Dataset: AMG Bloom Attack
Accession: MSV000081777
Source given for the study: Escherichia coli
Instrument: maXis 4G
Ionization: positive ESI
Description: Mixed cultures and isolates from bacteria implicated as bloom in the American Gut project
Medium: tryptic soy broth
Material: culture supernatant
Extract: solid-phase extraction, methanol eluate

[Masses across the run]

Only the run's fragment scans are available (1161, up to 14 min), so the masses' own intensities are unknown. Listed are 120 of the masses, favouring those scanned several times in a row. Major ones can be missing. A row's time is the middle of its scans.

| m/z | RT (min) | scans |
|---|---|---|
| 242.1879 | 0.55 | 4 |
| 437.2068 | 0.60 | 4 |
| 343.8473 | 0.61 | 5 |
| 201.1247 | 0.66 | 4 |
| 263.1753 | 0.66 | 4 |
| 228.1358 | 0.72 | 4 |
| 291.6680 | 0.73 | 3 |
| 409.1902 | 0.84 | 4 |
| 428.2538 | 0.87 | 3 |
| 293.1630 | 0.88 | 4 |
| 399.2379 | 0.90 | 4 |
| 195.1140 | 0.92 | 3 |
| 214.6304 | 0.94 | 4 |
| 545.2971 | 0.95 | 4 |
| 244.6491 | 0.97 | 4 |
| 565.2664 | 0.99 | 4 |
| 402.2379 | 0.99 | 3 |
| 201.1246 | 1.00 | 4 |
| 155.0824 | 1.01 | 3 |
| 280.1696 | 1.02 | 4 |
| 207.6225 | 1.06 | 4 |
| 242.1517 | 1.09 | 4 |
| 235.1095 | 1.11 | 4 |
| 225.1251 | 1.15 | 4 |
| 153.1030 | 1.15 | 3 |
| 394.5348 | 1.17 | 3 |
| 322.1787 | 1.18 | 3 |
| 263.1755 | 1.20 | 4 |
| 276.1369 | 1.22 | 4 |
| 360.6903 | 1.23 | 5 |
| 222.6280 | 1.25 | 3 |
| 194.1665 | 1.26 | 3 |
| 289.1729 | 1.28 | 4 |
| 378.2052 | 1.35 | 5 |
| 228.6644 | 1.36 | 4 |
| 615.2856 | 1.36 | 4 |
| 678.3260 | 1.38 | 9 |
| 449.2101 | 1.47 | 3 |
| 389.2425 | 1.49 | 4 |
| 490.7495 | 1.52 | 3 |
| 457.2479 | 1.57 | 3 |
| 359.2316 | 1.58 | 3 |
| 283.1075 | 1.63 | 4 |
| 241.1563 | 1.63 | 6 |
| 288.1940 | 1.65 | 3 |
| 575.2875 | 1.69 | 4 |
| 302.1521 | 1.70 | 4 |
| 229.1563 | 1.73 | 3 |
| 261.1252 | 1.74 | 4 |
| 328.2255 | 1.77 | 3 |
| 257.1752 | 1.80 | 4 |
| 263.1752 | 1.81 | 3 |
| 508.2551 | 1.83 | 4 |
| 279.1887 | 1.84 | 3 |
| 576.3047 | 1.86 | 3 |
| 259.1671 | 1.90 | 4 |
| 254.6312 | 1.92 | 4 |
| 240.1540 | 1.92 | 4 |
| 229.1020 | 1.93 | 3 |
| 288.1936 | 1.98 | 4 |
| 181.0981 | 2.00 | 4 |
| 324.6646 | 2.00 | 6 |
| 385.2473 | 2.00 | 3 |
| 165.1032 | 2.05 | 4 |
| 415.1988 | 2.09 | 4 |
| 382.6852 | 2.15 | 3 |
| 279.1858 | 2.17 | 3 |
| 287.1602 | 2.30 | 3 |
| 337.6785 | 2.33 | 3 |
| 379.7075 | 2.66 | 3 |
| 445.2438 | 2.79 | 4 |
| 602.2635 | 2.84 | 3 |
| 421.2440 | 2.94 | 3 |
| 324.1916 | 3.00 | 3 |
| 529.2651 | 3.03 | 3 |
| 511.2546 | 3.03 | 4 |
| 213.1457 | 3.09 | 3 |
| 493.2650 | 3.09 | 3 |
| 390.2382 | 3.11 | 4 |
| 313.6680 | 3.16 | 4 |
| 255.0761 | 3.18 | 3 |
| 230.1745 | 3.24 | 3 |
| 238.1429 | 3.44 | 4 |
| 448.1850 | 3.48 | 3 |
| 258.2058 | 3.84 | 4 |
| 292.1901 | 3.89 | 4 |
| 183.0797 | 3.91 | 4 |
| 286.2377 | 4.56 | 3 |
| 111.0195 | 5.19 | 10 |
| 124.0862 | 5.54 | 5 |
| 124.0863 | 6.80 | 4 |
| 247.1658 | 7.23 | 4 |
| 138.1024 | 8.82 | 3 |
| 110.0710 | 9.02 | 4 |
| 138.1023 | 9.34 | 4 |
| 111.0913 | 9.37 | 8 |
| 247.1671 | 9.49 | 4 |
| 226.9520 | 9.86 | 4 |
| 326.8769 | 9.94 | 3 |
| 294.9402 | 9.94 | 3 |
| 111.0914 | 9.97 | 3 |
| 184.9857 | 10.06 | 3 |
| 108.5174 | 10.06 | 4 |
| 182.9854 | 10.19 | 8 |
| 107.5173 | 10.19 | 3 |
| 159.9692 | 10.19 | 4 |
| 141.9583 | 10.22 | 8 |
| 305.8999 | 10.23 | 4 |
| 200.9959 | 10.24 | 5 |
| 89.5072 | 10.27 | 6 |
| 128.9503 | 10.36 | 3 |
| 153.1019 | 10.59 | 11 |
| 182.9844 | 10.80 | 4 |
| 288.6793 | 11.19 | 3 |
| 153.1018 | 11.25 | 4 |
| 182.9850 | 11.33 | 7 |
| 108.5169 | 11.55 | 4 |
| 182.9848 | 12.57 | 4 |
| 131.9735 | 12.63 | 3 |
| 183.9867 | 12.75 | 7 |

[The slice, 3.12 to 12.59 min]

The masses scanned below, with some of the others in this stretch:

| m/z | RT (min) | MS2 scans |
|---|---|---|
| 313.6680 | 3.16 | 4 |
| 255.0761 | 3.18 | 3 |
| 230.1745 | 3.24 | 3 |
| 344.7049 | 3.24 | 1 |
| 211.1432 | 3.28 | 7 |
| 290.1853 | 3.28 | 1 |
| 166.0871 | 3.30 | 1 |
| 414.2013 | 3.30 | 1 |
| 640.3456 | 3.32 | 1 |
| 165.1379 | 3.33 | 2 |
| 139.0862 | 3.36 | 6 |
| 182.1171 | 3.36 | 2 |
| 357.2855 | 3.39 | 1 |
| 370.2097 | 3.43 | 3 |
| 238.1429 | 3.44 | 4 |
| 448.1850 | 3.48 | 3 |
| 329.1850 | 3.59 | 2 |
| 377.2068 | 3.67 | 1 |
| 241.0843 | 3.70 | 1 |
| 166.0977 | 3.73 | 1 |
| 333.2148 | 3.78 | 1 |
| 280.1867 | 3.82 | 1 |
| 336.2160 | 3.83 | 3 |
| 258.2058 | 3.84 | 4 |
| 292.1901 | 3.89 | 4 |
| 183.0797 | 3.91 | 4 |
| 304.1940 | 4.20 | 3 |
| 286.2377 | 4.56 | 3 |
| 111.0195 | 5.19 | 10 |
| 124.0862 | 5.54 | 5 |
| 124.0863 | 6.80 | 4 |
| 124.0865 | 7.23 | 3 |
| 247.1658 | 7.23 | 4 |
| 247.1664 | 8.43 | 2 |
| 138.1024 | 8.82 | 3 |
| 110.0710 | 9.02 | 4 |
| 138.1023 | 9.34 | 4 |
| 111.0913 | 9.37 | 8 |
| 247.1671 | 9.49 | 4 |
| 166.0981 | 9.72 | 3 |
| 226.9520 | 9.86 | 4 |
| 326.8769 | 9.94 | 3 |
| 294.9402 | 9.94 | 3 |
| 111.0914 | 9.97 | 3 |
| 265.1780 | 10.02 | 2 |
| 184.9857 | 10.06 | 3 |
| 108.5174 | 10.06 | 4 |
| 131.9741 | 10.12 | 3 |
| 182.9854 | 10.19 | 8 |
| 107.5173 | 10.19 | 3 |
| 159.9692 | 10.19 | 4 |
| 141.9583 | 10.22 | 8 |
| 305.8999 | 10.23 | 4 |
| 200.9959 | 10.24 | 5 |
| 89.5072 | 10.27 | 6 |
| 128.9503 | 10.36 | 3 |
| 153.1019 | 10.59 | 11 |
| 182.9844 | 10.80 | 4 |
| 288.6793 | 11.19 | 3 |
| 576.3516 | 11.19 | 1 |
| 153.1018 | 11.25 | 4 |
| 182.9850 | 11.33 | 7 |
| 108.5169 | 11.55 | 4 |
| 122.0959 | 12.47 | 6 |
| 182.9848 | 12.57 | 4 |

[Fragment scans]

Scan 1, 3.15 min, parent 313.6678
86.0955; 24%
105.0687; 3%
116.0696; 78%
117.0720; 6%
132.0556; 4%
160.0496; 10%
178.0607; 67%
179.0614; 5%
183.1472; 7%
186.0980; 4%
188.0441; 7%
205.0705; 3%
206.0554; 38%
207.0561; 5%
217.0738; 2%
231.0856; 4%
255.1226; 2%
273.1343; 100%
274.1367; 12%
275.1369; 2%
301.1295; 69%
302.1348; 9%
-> Small ions: 86.0955 C5H12N+. Often a marker: 86.0955 (leucine or isoleucine immonium); isomers are possible. No confident formula. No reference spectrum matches.

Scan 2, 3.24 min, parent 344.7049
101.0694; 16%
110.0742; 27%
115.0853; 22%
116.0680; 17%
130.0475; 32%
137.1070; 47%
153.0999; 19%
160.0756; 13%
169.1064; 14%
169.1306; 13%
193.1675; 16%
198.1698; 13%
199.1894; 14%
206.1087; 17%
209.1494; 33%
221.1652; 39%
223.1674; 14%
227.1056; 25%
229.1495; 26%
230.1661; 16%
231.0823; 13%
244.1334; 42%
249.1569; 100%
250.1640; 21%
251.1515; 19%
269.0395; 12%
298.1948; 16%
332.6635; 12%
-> Small ions: 115.0853 C5H11N2O+, 101.0694 C4H9N2O+. No confident formula. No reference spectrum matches.

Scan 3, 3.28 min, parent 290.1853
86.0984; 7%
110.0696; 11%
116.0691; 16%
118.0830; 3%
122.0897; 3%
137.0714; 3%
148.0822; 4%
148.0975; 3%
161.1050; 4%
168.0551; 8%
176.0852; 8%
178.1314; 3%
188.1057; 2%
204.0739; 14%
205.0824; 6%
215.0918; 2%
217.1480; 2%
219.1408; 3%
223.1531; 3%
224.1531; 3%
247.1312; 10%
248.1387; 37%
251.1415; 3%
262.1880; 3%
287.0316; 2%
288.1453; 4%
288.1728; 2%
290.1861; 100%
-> Tentative composition C16H24N3O2+. A better scan would help confirm this. (p = 0.72).
Peak formulas, by exact mass:
290.1861: C16H24N3O2+ (precursor)
262.1880: C15H24N3O+
248.1387: C13H18N3O2+
188.1057: C12H14NO+
137.0714: C7H9N2O+
116.0691: C5H10NO2+
110.0696: C5H8N3+

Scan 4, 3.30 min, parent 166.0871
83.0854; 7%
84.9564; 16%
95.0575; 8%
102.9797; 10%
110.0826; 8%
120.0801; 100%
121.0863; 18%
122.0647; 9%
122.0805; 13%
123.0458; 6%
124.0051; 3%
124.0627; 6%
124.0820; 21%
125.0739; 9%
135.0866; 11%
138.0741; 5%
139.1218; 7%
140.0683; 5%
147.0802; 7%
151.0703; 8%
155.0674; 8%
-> Likely formula C9H11NO2 ([M+H]+, ion C9H12NO2+). A better scan would help confirm this. (p = 0.83).
Chance of each structure for C9H11NO2 [M+H]+:
0.27 Phenylalanine, NC(Cc1ccccc1)C(=O)O
0.73 none of these
Peak formulas, by exact mass:
120.0801: C8H10N+
83.0854: C6H11+

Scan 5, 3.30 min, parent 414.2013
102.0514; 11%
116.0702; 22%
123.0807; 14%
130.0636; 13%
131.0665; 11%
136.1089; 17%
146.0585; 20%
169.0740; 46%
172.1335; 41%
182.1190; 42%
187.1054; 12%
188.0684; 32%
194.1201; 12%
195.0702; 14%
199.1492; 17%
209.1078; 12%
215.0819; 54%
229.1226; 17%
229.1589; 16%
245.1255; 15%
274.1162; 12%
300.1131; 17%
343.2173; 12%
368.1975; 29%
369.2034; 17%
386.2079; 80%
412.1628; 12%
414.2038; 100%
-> Tentative composition C22H28N3O5+. (p = 0.57).
Peak formulas, by exact mass:
414.2038: C22H28N3O5+ (precursor)
386.2079: C21H28N3O4+
368.1975: C21H26N3O3+
300.1131: C19H14N3O+
274.1162: C14H16N3O3+
229.1589: C16H21O+
229.1226: C15H17O2+
215.0819: C12H11N2O2+
209.1078: C14H13N2+
199.1492: C15H19+
188.0684: C11H10NO2+
187.1054: C8H15N2O3+
182.1190: C10H16NO2+
172.1335: C9H18NO2+
169.0740: C11H9N2+
146.0585: C9H8NO+
136.1089: C4H14N3O2+
130.0636: C9H8N+
123.0807: C8H11O+
116.0702: C5H10NO2+

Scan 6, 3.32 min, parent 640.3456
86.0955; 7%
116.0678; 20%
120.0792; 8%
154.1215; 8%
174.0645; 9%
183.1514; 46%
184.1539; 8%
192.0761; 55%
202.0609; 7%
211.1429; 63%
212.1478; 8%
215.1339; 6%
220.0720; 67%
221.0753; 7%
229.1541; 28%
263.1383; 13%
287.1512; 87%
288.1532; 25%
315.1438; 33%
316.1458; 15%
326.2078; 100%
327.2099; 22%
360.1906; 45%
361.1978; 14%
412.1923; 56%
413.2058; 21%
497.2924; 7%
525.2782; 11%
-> Likely formula C32H45N7O7 ([M+H]+, ion C32H46N7O7+). (p = 0.79). Class: Carboxylic acids and derivatives.
Peak formulas, by exact mass:
412.1923: C16H26N7O6+
263.1383: C14H19N2O3+
229.1541: C11H21N2O3+
220.0720: C10H10N3O3+
211.1429: C11H19N2O2+
202.0609: C10H8N3O2+
192.0761: C9H10N3O2+
154.1215: C9H16NO+
120.0792: C8H10N+
86.0955: C5H12N+

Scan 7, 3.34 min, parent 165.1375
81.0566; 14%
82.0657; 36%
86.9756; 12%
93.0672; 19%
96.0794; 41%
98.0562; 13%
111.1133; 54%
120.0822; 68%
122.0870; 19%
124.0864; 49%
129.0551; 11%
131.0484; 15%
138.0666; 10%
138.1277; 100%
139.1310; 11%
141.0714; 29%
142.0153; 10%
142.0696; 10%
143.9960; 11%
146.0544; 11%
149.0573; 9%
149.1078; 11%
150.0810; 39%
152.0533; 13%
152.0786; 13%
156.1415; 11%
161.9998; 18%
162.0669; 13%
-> Ion formula C10H17N2+; adduct and structure open. A better scan would help confirm this. Much of the strong signal is not assigned to this ion.

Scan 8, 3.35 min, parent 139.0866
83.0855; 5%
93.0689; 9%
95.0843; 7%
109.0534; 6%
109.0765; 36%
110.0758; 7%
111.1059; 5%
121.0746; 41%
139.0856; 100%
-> Likely formula C7H10N2O ([M+H]+, ion C7H11N2O+). A better scan would help confirm this. (p = 0.81).
Chance of each structure for C7H10N2O [M+H]+:
0.06 1-methyl-3-(2-methyloxiran-2-yl)pyrazole, Cn1ccc(C2(C)CO2)n1
0.03 2-(3-methyloxetan-3-yl)-1H-imidazole, CC1(c2ncc[nH]2)COC1
0.03 5-methyl-3-(oxetan-3-yl)-1H-pyrazole, Cc1cc(C2COC2)n[nH]1
0.88 none of these
Peak formulas, by exact mass:
139.0856: C7H11N2O+ (precursor)
121.0746: C7H9N2+
109.0765: C6H9N2+
83.0855: C6H11+

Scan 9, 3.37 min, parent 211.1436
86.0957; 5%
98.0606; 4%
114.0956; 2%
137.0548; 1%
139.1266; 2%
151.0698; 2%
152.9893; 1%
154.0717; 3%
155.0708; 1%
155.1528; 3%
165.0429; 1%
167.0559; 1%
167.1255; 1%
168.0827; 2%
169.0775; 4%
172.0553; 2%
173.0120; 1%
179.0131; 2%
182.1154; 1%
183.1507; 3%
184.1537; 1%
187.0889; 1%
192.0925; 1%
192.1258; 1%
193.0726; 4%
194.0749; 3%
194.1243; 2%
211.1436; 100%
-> Tentatively Cyclo(proline-leucine), CC(C)CC1NC(=O)C2CCCN2C1=O or a related isomer (C11H18N2O2, [M+H]+).

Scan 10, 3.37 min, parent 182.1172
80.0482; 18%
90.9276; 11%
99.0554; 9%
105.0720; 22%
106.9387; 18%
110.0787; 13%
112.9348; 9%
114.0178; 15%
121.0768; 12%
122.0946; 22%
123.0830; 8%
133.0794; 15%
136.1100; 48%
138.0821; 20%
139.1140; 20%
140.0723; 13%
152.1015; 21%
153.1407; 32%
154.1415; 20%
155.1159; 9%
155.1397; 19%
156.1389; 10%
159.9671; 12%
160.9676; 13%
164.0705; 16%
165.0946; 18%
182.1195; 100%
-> Precursor loses C2H4O2 to 122.0946. No confident formula. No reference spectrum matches.

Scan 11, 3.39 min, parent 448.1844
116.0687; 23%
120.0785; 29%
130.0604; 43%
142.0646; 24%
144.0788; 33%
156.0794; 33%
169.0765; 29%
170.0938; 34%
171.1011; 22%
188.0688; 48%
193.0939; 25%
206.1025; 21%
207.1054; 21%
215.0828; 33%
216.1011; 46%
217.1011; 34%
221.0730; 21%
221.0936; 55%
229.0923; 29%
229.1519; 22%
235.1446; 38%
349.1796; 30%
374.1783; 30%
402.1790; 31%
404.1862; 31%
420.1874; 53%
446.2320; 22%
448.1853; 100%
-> Tentative composition C25H26N3O5+. A better scan would help confirm this. (p = 0.77).
Peak formulas, by exact mass:
448.1853: C25H26N3O5+ (precursor)
420.1874: C24H26N3O4+
402.1790: C24H24N3O3+
349.1796: C23H25O3+
235.1446: C13H19N2O2+
217.1011: C17H13+
216.1011: C13H14NO2+
206.1025: C8H16NO5+
188.0688: C11H10NO2+
171.1011: C9H15O3+
169.0765: C11H9N2+
156.0794: C11H10N+
144.0788: C10H10N+
142.0646: C10H8N+
130.0604: C4H8N3O2+
116.0687: C5H10NO2+

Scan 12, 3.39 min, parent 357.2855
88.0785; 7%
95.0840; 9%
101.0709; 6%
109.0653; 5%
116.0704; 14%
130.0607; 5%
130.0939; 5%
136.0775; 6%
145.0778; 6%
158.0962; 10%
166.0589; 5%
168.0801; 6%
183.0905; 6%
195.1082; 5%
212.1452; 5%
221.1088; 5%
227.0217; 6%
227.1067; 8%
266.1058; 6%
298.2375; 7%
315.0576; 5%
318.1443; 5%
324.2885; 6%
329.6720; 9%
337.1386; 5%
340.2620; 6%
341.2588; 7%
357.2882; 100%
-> Tentative composition C18H37N4O3+. A better scan would help confirm this.

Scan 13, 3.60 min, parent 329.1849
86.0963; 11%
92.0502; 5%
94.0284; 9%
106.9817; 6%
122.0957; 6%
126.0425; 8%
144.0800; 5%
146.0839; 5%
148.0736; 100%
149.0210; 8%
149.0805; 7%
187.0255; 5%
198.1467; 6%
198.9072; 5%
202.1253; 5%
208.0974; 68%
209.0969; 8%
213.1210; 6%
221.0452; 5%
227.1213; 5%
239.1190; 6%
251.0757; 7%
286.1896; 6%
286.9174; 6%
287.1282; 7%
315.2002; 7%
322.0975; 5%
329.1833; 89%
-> Ion formula C19H25N2O3+; adduct and structure open. A better scan would help confirm this.

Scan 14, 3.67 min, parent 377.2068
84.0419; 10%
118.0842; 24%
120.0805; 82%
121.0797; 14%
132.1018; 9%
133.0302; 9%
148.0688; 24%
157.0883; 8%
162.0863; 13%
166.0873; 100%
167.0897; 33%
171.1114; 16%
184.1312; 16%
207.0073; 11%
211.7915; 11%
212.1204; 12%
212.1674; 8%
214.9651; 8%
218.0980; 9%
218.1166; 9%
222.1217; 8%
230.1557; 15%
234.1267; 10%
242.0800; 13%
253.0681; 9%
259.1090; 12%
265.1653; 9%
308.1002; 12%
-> Likely formula C20H28N2O5 ([M+H]+, ion C20H29N2O5+). A better scan would help confirm this. (p = 0.75).
Peak formulas, by exact mass:
234.1267: C17H16N+
230.1557: C15H20NO+
218.1166: C13H16NO2+
184.1312: C10H18NO2+
171.1114: C8H15N2O2+
166.0873: C9H12NO2+
132.1018: C6H14NO2+
120.0805: C8H10N+

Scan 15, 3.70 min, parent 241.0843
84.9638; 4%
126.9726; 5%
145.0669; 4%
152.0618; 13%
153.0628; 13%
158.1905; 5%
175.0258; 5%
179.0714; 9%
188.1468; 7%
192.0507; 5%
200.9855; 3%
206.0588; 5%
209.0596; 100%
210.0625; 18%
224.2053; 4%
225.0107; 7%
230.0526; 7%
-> Likely formula C15H12O3 ([M+H]+, ion C15H13O3+). A better scan would help confirm this. (p = 0.85).
Chance of each structure for C15H12O3 [M+H]+:
0.31 Methyl 2-benzoylbenzoate, COC(=O)c1ccccc1C(=O)c1ccccc1
0.07 methyl 2H-benzo[f]isochromene-7-carboxylate, COC(=O)c1cccc2c3c(ccc12)=COCC=3
0.62 none of these
Peak formulas, by exact mass:
209.0596: C14H9O2+

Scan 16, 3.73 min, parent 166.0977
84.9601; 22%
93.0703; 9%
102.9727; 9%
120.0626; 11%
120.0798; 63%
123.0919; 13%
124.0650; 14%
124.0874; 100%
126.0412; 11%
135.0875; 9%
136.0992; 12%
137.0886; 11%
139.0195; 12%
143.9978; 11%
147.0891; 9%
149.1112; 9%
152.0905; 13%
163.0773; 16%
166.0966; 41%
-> Tentative composition C8H12N3O+. A better scan would help confirm this.

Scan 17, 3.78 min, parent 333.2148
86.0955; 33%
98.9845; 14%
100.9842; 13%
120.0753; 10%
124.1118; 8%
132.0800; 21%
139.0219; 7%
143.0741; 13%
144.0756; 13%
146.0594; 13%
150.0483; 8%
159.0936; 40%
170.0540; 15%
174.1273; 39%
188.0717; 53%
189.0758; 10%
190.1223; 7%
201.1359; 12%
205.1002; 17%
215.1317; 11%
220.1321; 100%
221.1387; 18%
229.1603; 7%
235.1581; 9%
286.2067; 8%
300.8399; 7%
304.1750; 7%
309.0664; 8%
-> Likely formula C19H28N2O3 ([M+H]+, ion C19H29N2O3+). A better scan would help confirm this. (p = 0.75).
Peak formulas, by exact mass:
229.1603: C16H21O+
220.1321: C13H18NO2+
205.1002: C16H13+
190.1223: C12H16NO+
188.0717: C11H10NO2+
174.1273: C12H16N+
146.0594: C9H8NO+
132.0800: C9H10N+
124.1118: C8H14N+
86.0955: C5H12N+

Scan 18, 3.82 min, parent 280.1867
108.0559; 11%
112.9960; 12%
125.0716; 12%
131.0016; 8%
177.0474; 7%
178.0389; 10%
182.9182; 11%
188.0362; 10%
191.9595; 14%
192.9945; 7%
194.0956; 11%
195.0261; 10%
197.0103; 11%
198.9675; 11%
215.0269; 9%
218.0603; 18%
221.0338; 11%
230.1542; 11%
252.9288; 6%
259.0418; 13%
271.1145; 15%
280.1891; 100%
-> Tentative composition C14H27NNaO3+. This ion alone may not settle the call. Much of the strong signal is not assigned to this ion.

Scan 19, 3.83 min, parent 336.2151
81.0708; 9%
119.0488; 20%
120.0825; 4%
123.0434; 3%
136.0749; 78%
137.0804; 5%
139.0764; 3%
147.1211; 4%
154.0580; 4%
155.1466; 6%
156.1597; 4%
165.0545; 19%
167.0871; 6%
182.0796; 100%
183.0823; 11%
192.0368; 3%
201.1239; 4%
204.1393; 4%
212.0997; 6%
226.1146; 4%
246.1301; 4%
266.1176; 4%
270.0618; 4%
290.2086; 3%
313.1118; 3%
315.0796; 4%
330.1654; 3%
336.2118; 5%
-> Likely C10:0 N-Acyl Tyrosine, CCCCCCCCCC(=O)NC(Cc1ccc(O)cc1)C(=O)O (C19H29NO4, [M+H]+). (p = 0.73). Class: Carboxylic acids and derivatives.
Chance of each structure for C19H29NO4 [M+H]+:
0.73 C10:0 N-Acyl Tyrosine, CCCCCCCCCC(=O)NC(Cc1ccc(O)cc1)C(=O)O
0.27 none of these
Peak formulas, by exact mass:
182.0796: C9H12NO3+ from *NC(Cc1ccc(O)cc1)C(=O)O
165.0545: C9H9O3+ from *C(Cc1ccc(O)cc1)C(=O)O
136.0749: C8H10NO+ tyrosine immonium
119.0488: C8H7O+
81.0708: C6H9+

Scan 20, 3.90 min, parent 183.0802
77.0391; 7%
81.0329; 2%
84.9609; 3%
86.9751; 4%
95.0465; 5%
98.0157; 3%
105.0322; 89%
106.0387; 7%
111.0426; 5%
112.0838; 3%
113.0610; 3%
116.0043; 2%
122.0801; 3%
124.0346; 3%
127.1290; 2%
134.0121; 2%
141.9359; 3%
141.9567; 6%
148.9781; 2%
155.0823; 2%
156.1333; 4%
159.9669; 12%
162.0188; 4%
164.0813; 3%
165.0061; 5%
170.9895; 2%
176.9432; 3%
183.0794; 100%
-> Tentatively Benzophenone, O=C(c1ccccc1)c1ccccc1 (C13H10O, [M+H]+). (p = 0.58). Class: Benzene and substituted derivatives.
Chance of each structure for C13H10O [M+H]+:
0.58 Benzophenone, O=C(c1ccccc1)c1ccccc1
0.42 none of these
Peak formulas, by exact mass:
183.0794: C13H11O+ (precursor)
105.0322: C7H5O+
77.0391: C6H5+

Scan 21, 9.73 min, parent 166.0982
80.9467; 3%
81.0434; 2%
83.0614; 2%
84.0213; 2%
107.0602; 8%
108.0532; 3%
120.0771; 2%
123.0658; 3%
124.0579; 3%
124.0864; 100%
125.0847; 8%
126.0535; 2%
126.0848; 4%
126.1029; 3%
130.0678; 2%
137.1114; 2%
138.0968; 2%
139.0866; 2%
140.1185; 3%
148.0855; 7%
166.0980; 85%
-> Likely formula C8H11N3O ([M+H]+, ion C8H12N3O+). (p = 0.97).
Peak formulas, by exact mass:
166.0980: C8H12N3O+ (precursor)
148.0855: C8H10N3+
124.0864: C6H10N3+
107.0602: C6H7N2+

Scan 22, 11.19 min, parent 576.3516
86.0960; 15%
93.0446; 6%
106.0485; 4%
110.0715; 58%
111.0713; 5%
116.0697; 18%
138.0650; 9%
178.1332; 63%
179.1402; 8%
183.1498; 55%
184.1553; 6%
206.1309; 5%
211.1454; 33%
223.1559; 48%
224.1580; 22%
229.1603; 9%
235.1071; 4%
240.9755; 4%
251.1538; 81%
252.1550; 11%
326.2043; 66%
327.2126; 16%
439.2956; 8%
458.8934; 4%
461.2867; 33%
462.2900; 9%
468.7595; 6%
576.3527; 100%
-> Likely formula C28H45N7O6 ([M+H]+, ion C28H46N7O6+). (p = 0.97). Class: Polypeptides.
Chance of each structure for C28H45N7O6 [M+H]+:
0.13 CC(C)CC(NC(=O)C1CCCN1C(=O)C(CC(C)C)NC(=O)C(N)Cc1cnc[nH]1)C(=O)N1CCCC1C(=O)O
0.04 CCC(C)C(NC(=O)C1CCCN1C(=O)C(NC(=O)C(N)Cc1cnc[nH]1)C(C)CC)C(=O)N1CCCC1C(=O)O (in silico)
0.03 CCC(C)C(NC(=O)C(N)Cc1cnc[nH]1)C(=O)N1CCCC1C(=O)NC(CC(C)C)C(=O)N1CCCC1C(=O)O (in silico)
0.80 none of these
Peak formulas, by exact mass:
576.3527: C28H46N7O6+ (precursor)
251.1538: C17H19N2+
235.1071: C12H15N2O3+
229.1603: C16H21O+
223.1559: C11H19N4O+
183.1498: C10H19N2O+
179.1402: C7H19N2O3+
178.1332: C10H16N3+
138.0650: C6H8N3O+
116.0697: C5H10NO2+
110.0715: C5H8N3+
93.0446: C5H5N2+
86.0960: C5H12N+

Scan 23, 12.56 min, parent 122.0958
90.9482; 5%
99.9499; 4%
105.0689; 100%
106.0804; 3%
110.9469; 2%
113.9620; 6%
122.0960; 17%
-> Ion formula C8H12N+; adduct and structure open. (p = 0.98). Class: Benzene and substituted derivatives.
Peak formulas, by exact mass:
122.0960: C8H12N+ (precursor)
105.0689: C8H9+

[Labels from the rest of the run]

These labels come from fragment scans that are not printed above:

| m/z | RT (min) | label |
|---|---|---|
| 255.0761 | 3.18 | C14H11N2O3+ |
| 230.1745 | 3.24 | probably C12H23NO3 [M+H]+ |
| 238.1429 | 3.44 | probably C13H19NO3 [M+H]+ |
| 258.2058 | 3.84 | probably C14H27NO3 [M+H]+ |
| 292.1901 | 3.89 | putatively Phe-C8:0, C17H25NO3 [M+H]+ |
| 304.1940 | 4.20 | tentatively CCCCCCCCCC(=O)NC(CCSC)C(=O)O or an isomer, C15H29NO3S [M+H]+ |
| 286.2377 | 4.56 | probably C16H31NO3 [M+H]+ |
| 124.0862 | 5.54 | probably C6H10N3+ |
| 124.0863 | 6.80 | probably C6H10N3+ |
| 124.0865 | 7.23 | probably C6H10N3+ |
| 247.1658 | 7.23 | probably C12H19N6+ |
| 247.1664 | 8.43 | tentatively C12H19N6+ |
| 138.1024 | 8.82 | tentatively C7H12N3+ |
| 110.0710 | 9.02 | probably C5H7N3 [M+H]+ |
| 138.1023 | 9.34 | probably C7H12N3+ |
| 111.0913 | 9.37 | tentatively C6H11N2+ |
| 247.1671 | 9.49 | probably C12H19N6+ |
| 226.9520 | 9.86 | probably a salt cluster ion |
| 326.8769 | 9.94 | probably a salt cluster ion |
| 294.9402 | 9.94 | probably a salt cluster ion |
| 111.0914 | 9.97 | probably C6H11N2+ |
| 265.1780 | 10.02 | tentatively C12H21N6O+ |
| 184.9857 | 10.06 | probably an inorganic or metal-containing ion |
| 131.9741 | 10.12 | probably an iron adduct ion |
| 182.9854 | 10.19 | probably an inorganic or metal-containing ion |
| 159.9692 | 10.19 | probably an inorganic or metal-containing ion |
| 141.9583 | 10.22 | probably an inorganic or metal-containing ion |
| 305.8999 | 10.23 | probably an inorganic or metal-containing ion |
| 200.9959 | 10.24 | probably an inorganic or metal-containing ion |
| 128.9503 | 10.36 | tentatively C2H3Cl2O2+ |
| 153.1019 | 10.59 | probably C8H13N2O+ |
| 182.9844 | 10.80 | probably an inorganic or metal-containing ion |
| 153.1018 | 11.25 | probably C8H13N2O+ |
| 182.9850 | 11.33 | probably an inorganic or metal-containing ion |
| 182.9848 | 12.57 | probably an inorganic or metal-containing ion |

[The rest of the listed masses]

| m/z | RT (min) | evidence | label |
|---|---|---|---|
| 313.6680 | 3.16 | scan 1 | not assigned |
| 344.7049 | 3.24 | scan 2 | not assigned |
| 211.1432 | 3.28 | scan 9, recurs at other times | tentatively Cyclo(proline-leucine) or an isomer, C11H18N2O2 [M+H]+ (perhaps background, or a peak's tail) |
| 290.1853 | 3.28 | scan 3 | tentatively C16H24N3O2+ |
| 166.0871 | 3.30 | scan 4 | probably C9H11NO2 [M+H]+ |
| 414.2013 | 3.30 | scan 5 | tentatively C22H28N3O5+ |
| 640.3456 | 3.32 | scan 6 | probably C32H45N7O7 [M+H]+ |
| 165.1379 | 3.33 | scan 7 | probably C10H17N2+ (the spectrum may be mixed) |
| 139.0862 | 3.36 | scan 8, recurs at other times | probably C7H10N2O [M+H]+ (perhaps background, or a peak's tail) |
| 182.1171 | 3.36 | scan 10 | not assigned |
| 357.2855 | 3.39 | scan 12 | tentatively C18H37N4O3+ |
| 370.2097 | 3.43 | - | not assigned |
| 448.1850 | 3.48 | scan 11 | tentatively C25H26N3O5+ |
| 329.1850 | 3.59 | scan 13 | probably C19H25N2O3+ |
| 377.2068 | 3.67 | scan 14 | probably C20H28N2O5 [M+H]+ |
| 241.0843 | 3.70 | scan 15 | probably C15H12O3 [M+H]+ |
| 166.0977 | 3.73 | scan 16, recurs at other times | tentatively C8H12N3O+ (perhaps background, or a peak's tail) |
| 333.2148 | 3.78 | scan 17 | probably C19H28N2O3 [M+H]+ |
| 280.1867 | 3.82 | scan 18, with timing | probably [M+Na]+ of the molecule that gives 258.2058 (C14H27NO3) |
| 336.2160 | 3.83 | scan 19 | likely C10:0 N-Acyl Tyrosine, C19H29NO4 [M+H]+ |
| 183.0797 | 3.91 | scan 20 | tentatively Benzophenone, C13H10O [M+H]+, usually a lab contaminant |
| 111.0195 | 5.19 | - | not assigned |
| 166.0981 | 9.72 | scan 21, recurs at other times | probably C8H11N3O [M+H]+ (perhaps background, or a peak's tail) |
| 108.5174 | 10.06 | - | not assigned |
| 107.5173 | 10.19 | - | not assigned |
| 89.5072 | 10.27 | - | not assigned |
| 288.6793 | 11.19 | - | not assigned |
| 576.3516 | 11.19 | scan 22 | probably C28H45N7O6 [M+H]+ |
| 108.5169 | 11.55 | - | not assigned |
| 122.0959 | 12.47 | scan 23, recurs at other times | C8H12N+ (perhaps background, or a peak's tail) |

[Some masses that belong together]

- At 3.84 min, 2 masses probably come from one molecule, C14H27NO3: 258.2058 [M+H]+ and 280.1867 [M+Na]+.